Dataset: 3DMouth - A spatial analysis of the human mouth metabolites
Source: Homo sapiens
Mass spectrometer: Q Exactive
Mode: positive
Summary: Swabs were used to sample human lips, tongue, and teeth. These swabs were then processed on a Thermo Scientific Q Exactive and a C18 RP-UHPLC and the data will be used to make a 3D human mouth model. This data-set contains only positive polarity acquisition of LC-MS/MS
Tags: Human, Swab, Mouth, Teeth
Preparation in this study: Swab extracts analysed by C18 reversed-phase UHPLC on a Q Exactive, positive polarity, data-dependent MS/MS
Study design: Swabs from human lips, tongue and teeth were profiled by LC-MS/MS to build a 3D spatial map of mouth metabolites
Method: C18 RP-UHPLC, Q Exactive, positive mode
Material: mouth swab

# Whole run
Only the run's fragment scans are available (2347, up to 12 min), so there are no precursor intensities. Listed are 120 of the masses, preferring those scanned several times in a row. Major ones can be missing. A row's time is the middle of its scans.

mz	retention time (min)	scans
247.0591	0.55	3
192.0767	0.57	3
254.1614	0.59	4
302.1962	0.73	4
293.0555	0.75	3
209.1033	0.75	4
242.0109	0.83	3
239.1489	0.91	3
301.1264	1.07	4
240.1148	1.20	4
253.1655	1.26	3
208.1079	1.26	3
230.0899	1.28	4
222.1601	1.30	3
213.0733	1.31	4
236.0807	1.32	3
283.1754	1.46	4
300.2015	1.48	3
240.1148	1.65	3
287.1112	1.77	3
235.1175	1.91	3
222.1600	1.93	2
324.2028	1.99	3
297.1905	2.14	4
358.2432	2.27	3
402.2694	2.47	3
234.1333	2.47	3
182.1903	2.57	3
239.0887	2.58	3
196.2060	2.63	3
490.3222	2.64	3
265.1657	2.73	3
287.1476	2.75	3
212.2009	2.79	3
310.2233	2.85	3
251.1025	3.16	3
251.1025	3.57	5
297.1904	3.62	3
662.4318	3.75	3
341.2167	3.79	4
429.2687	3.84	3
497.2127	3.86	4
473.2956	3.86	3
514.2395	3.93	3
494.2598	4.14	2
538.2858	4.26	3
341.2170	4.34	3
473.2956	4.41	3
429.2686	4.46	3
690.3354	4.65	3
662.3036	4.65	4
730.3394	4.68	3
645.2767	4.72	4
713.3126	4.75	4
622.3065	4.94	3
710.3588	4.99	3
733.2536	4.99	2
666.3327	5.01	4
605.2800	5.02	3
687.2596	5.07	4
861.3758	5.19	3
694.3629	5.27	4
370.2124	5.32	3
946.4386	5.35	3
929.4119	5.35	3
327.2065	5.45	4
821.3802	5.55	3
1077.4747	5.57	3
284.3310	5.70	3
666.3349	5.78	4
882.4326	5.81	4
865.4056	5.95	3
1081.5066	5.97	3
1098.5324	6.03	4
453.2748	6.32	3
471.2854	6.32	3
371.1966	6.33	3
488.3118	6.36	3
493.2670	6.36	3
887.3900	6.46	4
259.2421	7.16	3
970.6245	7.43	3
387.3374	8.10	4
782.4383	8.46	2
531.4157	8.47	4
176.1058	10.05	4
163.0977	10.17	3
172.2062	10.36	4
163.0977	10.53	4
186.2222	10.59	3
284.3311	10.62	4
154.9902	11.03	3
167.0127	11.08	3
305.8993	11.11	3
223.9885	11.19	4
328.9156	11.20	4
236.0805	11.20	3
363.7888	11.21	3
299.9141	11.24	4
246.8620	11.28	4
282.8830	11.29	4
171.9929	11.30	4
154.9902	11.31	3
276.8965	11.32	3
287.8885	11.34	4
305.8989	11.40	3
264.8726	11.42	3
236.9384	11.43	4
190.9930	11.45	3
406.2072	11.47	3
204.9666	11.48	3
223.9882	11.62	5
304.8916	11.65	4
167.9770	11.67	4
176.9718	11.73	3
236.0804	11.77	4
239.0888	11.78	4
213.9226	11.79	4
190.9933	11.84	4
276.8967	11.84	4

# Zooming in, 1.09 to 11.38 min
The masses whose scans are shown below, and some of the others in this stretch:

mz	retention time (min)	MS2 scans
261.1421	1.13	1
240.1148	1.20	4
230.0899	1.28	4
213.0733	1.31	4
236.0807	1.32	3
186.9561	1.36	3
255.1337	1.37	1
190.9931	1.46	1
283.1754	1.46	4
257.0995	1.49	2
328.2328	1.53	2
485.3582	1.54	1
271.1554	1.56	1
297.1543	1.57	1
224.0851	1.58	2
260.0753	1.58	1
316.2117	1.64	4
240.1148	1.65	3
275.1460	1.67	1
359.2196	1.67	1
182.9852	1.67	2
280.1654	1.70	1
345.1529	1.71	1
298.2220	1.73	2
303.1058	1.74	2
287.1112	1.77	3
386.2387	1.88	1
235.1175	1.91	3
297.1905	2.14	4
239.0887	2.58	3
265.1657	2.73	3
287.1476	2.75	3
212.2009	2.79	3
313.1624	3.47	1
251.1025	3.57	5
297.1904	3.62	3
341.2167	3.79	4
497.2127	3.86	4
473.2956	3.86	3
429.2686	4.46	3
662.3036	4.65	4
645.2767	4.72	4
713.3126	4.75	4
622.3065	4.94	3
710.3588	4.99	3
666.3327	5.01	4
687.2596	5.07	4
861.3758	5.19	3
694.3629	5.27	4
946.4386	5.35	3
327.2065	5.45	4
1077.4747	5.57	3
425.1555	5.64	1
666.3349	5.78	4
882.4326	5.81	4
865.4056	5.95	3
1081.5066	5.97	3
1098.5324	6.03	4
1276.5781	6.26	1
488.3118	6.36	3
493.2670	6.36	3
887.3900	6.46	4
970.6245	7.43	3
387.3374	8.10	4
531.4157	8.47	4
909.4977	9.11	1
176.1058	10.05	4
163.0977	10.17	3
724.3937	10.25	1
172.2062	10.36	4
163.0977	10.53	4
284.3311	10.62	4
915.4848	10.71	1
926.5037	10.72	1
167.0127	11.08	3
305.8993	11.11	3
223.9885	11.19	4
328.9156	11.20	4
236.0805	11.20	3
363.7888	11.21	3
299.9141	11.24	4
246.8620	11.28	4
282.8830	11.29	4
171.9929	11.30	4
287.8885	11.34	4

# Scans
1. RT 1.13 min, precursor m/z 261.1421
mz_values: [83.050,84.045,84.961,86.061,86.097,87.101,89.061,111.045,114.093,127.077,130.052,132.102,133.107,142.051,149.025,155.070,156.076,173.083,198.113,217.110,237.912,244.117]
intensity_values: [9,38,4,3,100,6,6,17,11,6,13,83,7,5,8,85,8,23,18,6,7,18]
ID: [M+H]+ of C11H20N2O5; a weak lead is gamma-Glutamylleucine, CC(C)CC(NC(=O)CCC(N)C(=O)O)C(=O)O or something close to it.
Peaks:
  83.050 = C5H7O+
  84.045 = C4H6NO+
  86.097 = C5H12N+
  89.061 = C4H9O2+
  111.045 = C6H7O2+
  114.093 = C6H12NO+
  127.077 = C7H11O2+
  132.102 = C6H14NO2+
  142.051 = C6H8NO3+
  198.113 = C10H16NO3+
  244.117 = C11H18NO5+

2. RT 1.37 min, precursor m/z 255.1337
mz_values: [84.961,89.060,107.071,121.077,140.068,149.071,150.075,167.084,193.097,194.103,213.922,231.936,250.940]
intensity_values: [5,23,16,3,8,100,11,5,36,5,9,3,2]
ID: [M+H]+ of C12H18N2O4; a weak lead is Cc1ccc(NC(=O)OCCOCCO)cc1N or something close to it. Likely class: Benzene and substituted derivatives.
Candidates for C12H18N2O4 [M+H]+, with the chance of each:
  Cc1ccc(NC(=O)OCCOCCO)cc1N 0.39
  Cc1ccc(N)cc1NC(=O)OCCOCCO 0.21
  Cc1c(N)cccc1NC(=O)OCCOCCO 0.15
  something else 0.25
Peaks:
  89.060 = C4H9O2+
  107.071 = C4H11O3+
  149.071 = C8H9N2O+
  193.097 = C10H13N2O2+

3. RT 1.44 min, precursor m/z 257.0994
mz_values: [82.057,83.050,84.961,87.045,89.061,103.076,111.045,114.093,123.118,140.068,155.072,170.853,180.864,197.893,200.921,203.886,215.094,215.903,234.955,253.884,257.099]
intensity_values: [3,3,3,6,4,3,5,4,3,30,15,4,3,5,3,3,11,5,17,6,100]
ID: Ion formula C10H18NaO6+; adduct and structure open. Another ion of the same compound would help confirm this.

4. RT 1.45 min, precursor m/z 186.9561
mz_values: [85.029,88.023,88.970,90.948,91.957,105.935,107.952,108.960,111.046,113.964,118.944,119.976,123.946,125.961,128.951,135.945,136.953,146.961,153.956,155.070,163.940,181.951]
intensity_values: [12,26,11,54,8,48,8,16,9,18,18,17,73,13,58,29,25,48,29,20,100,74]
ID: Reads as inorganic or metal-containing ion.

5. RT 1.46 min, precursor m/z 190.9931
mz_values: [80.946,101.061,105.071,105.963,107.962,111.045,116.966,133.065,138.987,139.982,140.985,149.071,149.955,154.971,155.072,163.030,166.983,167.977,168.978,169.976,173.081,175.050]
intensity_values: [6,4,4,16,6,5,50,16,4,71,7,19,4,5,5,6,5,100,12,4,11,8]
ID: Reads as inorganic or metal-containing ion.

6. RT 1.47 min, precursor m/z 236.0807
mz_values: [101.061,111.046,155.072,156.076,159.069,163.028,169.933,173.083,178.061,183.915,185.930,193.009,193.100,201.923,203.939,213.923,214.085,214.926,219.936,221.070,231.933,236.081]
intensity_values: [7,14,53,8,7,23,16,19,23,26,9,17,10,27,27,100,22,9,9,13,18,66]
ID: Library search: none. No confident formula. Low-mass fragments fit 111.046 C6H7O2+, 101.061 C5H9O2+.

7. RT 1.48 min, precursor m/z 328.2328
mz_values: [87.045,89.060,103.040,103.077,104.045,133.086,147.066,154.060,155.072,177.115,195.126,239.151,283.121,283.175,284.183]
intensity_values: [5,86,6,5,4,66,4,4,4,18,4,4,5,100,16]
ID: [M+NH4]+ of C14H30O7; best candidate, uncertain: CCOCCOCCOCCOCCOCCOCCO. Likely class: Organooxygen compounds.
Candidates for C14H30O7 [M+NH4]+, with the chance of each:
  CCOCCOCCOCCOCCOCCOCCO 0.62
  something else 0.38
Peaks:
  87.045 = C4H7O2+
  89.060 = C4H9O2+
  103.040 = C4H7O3+
  239.151 = C10H23O6+
  283.175 = C12H27O7+

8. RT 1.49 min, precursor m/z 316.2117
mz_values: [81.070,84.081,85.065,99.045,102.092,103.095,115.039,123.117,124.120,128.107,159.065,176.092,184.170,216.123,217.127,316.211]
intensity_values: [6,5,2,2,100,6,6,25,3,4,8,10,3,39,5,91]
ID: [M+H]+ of C16H29NO5; best candidate, uncertain: COC(=O)CCC(=O)OCCN1C(C)(C)CC(O)CC1(C)C. Likely class: Fatty Acyls.
Candidates for C16H29NO5 [M+H]+, with the chance of each:
  COC(=O)CCC(=O)OCCN1C(C)(C)CC(O)CC1(C)C 0.62
  C=C(CC(=O)OC)OOCCN1C(C)(C)CC(O)CC1(C)C 0.07
  COC(=O)CCC(=O)OCCN1C(C)(C)CCC(O)C1(C)C 0.05
  something else 0.26
Peaks:
  81.070 = C6H9+
  84.081 = C5H10N+
  102.092 = C5H12NO+
  115.039 = C5H7O3+
  123.117 = C9H15+
  128.107 = C7H14NO+
  159.065 = C7H11O4+
  176.092 = C7H14NO4+
  216.123 = C10H18NO4+
  316.211 = precursor

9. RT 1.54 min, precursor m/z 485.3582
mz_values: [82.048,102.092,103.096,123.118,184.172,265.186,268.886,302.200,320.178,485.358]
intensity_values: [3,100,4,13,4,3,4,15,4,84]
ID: C26H49N2O6+; most likely C26H48N2O6 as [M+H]+. No structure assigned. A better scan would help confirm this.
Candidates for C26H48N2O6 [M+H]+, with the chance of each:
  CC1(C)CC(OC(=O)CCC(=O)OC2CC(C)(C)N(CCO)C(C)(C)C2)CC(C)(C)N1CCO 0.40
  CC(O)N1C(C)(C)CC(OC(=O)CCC(=O)OC2CC(C)(C)N(C(C)O)C(C)(C)C2)CC1(C)C 0.15
  CCON1C(C)(C)CC(OC(=O)CCC(=O)OC2CC(C)(C)N(OCC)C(C)(C)C2)CC1(C)C 0.12
  CC1(C)CC(C(CC(=O)O)(C(=O)O)C2CC(C)(C)N(CCO)C(C)(C)C2)CC(C)(C)N1CCO 0.04
  something else 0.29
Peaks:
  102.092 = C5H12NO+
  123.118 = C9H15+
  485.358 = precursor

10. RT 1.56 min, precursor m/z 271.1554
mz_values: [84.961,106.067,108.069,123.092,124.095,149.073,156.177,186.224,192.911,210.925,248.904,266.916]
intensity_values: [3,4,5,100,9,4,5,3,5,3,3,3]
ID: Tentative composition C15H19N4O+.
Candidates for C15H18N4O [M+H]+, with the chance of each:
  1,3-bis(5-amino-2-methylphenyl)urea, Cc1ccc(N)cc1NC(=O)Nc1cc(N)ccc1C 0.23
  1,3-bis(3-amino-4-methylphenyl)urea, Cc1ccc(NC(=O)Nc2ccc(C)c(N)c2)cc1N 0.07
  something else 0.70
Peaks:
  123.092 = C7H11N2+

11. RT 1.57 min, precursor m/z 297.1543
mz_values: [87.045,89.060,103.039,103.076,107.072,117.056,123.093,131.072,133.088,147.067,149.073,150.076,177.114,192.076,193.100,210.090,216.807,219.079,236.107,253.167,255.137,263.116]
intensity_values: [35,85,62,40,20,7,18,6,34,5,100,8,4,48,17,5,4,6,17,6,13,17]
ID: C12H25O8+; most likely C12H24O8 as [M+H]+. No structure assigned.

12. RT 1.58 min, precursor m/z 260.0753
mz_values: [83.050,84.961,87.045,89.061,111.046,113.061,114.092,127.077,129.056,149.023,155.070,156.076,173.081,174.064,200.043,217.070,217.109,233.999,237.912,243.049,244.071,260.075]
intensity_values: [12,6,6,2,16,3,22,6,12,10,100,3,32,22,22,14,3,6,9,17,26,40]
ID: Tentative composition C9H11N5NaO3+. A better scan would help confirm this.
Peaks:
  83.050 = C5H7O+
  87.045 = C4H7O2+
  111.046 = C6H7O2+
  129.056 = C6H9O3+
  173.081 = C7H10N4Na+
  200.043 = C8H7N3NaO2+
  217.070 = C8H10N4NaO2+
  243.049 = C9H8N4NaO3+
  260.075 = precursor

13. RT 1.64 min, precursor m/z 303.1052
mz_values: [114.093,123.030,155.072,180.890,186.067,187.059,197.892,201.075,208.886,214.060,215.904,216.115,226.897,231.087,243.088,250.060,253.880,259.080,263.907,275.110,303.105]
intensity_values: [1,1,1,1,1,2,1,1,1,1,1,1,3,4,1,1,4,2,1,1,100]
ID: Tentative composition C11H20NaO8+.

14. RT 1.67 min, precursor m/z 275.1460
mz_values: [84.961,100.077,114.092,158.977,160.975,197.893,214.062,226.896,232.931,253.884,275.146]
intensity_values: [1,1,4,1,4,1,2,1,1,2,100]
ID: Ion formula C11H24NaO6+; adduct and structure open. Another ion of the same compound would help confirm this.

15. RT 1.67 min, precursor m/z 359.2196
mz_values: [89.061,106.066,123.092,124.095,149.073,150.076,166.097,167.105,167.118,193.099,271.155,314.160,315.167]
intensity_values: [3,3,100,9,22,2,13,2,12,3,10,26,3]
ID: Tentative composition C18H27N6O2+.
Peaks:
  123.092 = C7H11N2+
  166.097 = C8H12N3O+
  167.118 = C9H15N2O+
  271.155 = C15H19N4O+
  314.160 = C16H20N5O2+

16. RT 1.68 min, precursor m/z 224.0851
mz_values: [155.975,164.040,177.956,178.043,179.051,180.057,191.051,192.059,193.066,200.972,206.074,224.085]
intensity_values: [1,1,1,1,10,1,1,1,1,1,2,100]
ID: Probably not a sample metabolite as such: calcium adduct ion, CaC8H21O2Cl+.

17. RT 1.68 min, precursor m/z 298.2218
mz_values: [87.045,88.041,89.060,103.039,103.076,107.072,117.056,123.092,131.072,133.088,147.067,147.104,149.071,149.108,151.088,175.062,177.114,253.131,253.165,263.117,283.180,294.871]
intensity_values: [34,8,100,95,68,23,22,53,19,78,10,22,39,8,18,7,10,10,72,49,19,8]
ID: Tentative composition C13H32NO6+. A better scan would help confirm this.
Peaks:
  87.045 = C4H7O2+
  89.060 = C4H9O2+
  103.039 = C4H7O3+
  103.076 = C5H11O2+
  107.072 = C4H11O3+
  131.072 = C6H11O3+
  253.165 = C11H25O6+

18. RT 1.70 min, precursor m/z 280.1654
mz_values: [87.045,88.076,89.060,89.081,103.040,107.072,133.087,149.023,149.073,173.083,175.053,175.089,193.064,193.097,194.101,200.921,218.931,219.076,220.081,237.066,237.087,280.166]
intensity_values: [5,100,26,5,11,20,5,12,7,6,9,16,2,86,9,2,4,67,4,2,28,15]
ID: Tentative composition C14H22N3O3+.
Peaks:
  87.045 = C4H7O2+
  88.076 = C4H10NO+
  103.040 = C4H7O3+
  107.072 = C4H11O3+
  149.023 = C8H5O3+
  149.073 = C8H9N2O+
  193.097 = C10H13N2O2+
  280.166 = precursor

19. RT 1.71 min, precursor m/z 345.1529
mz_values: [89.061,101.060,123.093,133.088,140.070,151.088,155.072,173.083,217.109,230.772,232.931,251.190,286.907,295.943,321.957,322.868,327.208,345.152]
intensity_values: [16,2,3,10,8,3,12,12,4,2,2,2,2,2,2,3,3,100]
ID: Possibly a dimer of the ion at 173.083. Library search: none. No confident formula. Low-mass fragments fit 123.093 C7H11N2+, 89.061 C4H9O2+.

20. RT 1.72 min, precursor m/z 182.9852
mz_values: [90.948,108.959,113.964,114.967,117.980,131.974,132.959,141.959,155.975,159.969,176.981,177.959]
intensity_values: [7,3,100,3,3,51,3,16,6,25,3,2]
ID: Reads as inorganic or metal-containing ion.

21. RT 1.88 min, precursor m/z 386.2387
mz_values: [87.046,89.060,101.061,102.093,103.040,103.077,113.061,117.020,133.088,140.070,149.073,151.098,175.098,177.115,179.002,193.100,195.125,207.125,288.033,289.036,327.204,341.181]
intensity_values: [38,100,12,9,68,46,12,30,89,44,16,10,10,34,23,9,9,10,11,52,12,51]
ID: Tentative composition C16H36NO9+. The call may need more than this one scan.
Peaks:
  87.046 = C4H7O2+
  89.060 = C4H9O2+
  101.061 = C5H9O2+
  103.040 = C4H7O3+
  103.077 = C5H11O2+
  113.061 = C6H9O2+
  117.020 = C4H5O4+
  175.098 = C8H15O4+
  327.204 = C14H31O8+
  341.181 = C14H29O9+

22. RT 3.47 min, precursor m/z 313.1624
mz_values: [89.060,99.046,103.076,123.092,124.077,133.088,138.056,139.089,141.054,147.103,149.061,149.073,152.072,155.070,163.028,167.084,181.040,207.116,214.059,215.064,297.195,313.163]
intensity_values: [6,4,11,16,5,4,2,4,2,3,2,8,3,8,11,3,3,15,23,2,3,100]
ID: Tentative composition C15H22N4NaO2+. Another ion of the same compound would help confirm this.
Peaks:
  103.076 = C5H11O2+
  123.092 = C7H11N2+
  124.077 = C7H10NO+
  138.056 = C7H8NO2+
  149.061 = C9H9O2+
  214.059 = C9H9N3NaO2+
  313.163 = precursor

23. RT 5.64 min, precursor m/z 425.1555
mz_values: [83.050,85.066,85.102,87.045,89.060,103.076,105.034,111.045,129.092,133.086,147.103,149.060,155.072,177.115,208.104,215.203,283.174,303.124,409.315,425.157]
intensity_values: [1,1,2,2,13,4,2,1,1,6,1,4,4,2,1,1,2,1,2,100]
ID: [M+Na]+ of C22H26O7; best candidate, uncertain: 2-[2-[2-(2-benzoyloxyethoxy)ethoxy]ethoxy]ethyl benzoate, O=C(OCCOCCOCCOCCOC(=O)c1ccccc1)c1ccccc1. Another ion of the same compound would help confirm this.
Peaks:
  83.050 = C5H7O+
  85.066 = C5H9O+
  85.102 = C6H13+
  87.045 = C4H7O2+
  89.060 = C4H9O2+
  103.076 = C5H11O2+
  105.034 = C7H5O+
  111.045 = C6H7O2+
  129.092 = C7H13O2+
  147.103 = C7H15O3+
  149.060 = C9H9O2+
  303.124 = C17H19O5+
  425.157 = precursor

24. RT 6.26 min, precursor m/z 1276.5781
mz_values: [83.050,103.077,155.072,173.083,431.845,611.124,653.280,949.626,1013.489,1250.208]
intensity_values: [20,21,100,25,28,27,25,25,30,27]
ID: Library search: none. No confident formula. Low-mass fragments fit 103.077 C5H11O2+, 83.050 C5H7O+.

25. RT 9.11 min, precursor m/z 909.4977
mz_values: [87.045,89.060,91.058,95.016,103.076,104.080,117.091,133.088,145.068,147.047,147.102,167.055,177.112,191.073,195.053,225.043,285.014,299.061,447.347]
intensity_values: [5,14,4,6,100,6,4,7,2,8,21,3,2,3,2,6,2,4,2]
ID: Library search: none. No confident formula. Low-mass fragments fit 89.060 C4H9O2+, 87.045 C4H7O2+.

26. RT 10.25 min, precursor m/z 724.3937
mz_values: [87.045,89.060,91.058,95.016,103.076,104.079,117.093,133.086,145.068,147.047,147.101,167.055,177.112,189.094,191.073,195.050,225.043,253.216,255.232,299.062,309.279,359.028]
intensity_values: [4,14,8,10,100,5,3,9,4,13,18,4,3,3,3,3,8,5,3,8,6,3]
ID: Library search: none. Tentative formulas, best first: C34H62NO13S+, score 0.12. Low-mass fragments fit 89.060 C4H9O2+.

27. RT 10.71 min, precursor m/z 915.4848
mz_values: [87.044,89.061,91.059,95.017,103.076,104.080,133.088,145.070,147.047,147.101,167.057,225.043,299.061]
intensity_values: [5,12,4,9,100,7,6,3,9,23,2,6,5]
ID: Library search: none. No confident formula. Low-mass fragments fit 89.061 C4H9O2+, 87.044 C4H7O2+.

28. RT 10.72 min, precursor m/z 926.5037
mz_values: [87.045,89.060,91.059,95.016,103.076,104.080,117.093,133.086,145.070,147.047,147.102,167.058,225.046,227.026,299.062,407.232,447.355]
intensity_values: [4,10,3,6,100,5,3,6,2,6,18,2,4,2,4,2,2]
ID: Tentative composition C43H76NO20+.
Peaks:
  87.045 = C4H7O2+
  89.060 = C4H9O2+
  103.076 = C5H11O2+
  147.102 = C7H15O3+

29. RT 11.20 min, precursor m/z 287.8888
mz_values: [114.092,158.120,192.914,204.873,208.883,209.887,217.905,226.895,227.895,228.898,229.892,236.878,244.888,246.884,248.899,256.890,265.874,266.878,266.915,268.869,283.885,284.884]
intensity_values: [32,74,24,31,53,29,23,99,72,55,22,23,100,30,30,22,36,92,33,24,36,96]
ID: Reads as inorganic or metal-containing ion.

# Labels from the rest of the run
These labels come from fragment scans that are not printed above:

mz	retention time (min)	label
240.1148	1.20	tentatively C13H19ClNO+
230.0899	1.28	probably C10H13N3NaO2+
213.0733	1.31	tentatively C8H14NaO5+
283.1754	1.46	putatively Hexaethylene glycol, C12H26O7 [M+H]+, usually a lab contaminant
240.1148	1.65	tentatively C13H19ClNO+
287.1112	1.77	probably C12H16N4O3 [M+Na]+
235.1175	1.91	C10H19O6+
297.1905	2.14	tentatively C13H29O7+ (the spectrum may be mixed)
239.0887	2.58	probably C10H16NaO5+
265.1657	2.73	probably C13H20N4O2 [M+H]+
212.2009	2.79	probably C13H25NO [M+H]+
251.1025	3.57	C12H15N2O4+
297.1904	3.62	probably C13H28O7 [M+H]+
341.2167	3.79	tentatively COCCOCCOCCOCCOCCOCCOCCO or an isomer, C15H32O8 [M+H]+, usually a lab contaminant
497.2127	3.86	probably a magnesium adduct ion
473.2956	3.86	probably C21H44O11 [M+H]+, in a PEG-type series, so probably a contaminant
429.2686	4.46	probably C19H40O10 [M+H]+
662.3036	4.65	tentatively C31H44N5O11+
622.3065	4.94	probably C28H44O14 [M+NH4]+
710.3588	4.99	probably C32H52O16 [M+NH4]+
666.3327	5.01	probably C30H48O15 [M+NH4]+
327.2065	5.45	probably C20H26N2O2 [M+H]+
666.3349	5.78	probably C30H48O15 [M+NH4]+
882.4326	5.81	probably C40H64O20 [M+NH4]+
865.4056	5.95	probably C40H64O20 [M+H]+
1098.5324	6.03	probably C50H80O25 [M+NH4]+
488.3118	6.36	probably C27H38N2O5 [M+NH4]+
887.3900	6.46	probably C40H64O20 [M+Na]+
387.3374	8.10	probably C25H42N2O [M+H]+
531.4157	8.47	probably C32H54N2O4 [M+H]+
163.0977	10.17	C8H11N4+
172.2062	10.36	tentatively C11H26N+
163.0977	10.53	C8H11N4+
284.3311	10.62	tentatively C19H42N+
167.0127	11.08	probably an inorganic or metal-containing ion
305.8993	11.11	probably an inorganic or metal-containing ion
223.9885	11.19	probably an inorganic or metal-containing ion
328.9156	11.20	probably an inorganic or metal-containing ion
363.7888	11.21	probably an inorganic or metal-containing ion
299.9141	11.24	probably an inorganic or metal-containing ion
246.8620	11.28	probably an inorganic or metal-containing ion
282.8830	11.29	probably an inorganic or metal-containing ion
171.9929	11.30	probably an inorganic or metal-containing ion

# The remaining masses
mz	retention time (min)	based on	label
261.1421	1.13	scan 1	tentatively gamma-Glutamylleucine or an isomer, C11H20N2O5 [M+H]+
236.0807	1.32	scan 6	no label
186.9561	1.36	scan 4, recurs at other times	probably an inorganic or metal-containing ion (perhaps background, or a peak's tail)
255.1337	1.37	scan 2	tentatively Cc1ccc(NC(=O)OCCOCCO)cc1N or an isomer, C12H18N2O4 [M+H]+
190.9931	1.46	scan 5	probably an inorganic or metal-containing ion
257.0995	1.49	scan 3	probably C10H18NaO6+
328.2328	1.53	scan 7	tentatively CCOCCOCCOCCOCCOCCOCCO, C14H30O7 [M+NH4]+, usually a lab contaminant
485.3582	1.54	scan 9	probably C26H48N2O6 [M+H]+
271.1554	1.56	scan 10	tentatively C15H19N4O+
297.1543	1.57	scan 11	probably C12H24O8 [M+H]+
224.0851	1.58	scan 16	probably a calcium adduct ion
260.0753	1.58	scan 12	tentatively C9H11N5NaO3+
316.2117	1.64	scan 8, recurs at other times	tentatively COC(=O)CCC(=O)OCCN1C(C)(C)CC(O)CC1(C)C, C16H29NO5 [M+H]+, usually a lab contaminant (perhaps background, or a peak's tail)
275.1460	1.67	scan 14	probably C11H24NaO6+
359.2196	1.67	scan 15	tentatively C18H27N6O2+
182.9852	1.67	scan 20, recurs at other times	probably an inorganic or metal-containing ion (perhaps background, or a peak's tail)
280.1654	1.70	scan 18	tentatively C14H22N3O3+
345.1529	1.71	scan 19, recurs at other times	no label (perhaps background, or a peak's tail)
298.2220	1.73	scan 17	tentatively C13H32NO6+, in a PEG-type series, so probably a contaminant
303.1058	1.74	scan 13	tentatively C11H20NaO8+
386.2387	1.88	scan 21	tentatively C16H36NO9+
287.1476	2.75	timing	probably [M+Na]+ of the molecule that gives 265.1657 (C13H20N4O2)
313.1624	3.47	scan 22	tentatively C15H22N4NaO2+
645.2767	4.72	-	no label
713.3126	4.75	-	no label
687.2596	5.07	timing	probably [M+K]+ of the molecule that gives 666.3327 (C30H48O15)
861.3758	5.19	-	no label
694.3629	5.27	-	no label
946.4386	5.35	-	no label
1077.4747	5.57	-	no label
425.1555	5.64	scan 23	tentatively 2-[2-[2-(2-benzoyloxyethoxy)ethoxy]ethoxy]ethyl benzoate, C22H26O7 [M+Na]+, usually a lab contaminant
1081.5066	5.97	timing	probably [M+H]+ of the molecule that gives 1098.5324 (C50H80O25)
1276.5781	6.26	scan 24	no label
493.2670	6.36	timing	probably [M+Na]+ of the molecule that gives 488.3118 (C27H38N2O5)
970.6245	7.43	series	likely an ethoxylated polymer, one of a series 44.026 Da apart in neutral mass
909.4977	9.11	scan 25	no label
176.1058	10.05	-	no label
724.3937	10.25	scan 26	no label
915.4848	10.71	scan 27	no label
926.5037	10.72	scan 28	tentatively C43H76NO20+
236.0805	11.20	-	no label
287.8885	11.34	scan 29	probably an inorganic or metal-containing ion

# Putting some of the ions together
- At 2.73 min, 2 masses probably come from one molecule, C13H20N4O2: 265.1657 [M+H]+ and 287.1476 [M+Na]+.
- At 5.01 min, 2 masses probably come from one molecule, C30H48O15: 666.3327 [M+NH4]+ and 687.2596 [M+K]+.
- At 6.03 min, 2 masses probably come from one molecule, C50H80O25: 1098.5324 [M+NH4]+ and 1081.5066 [M+H]+.
- At 6.36 min, 2 masses probably come from one molecule, C27H38N2O5: 488.3118 [M+NH4]+ and 493.2670 [M+Na]+.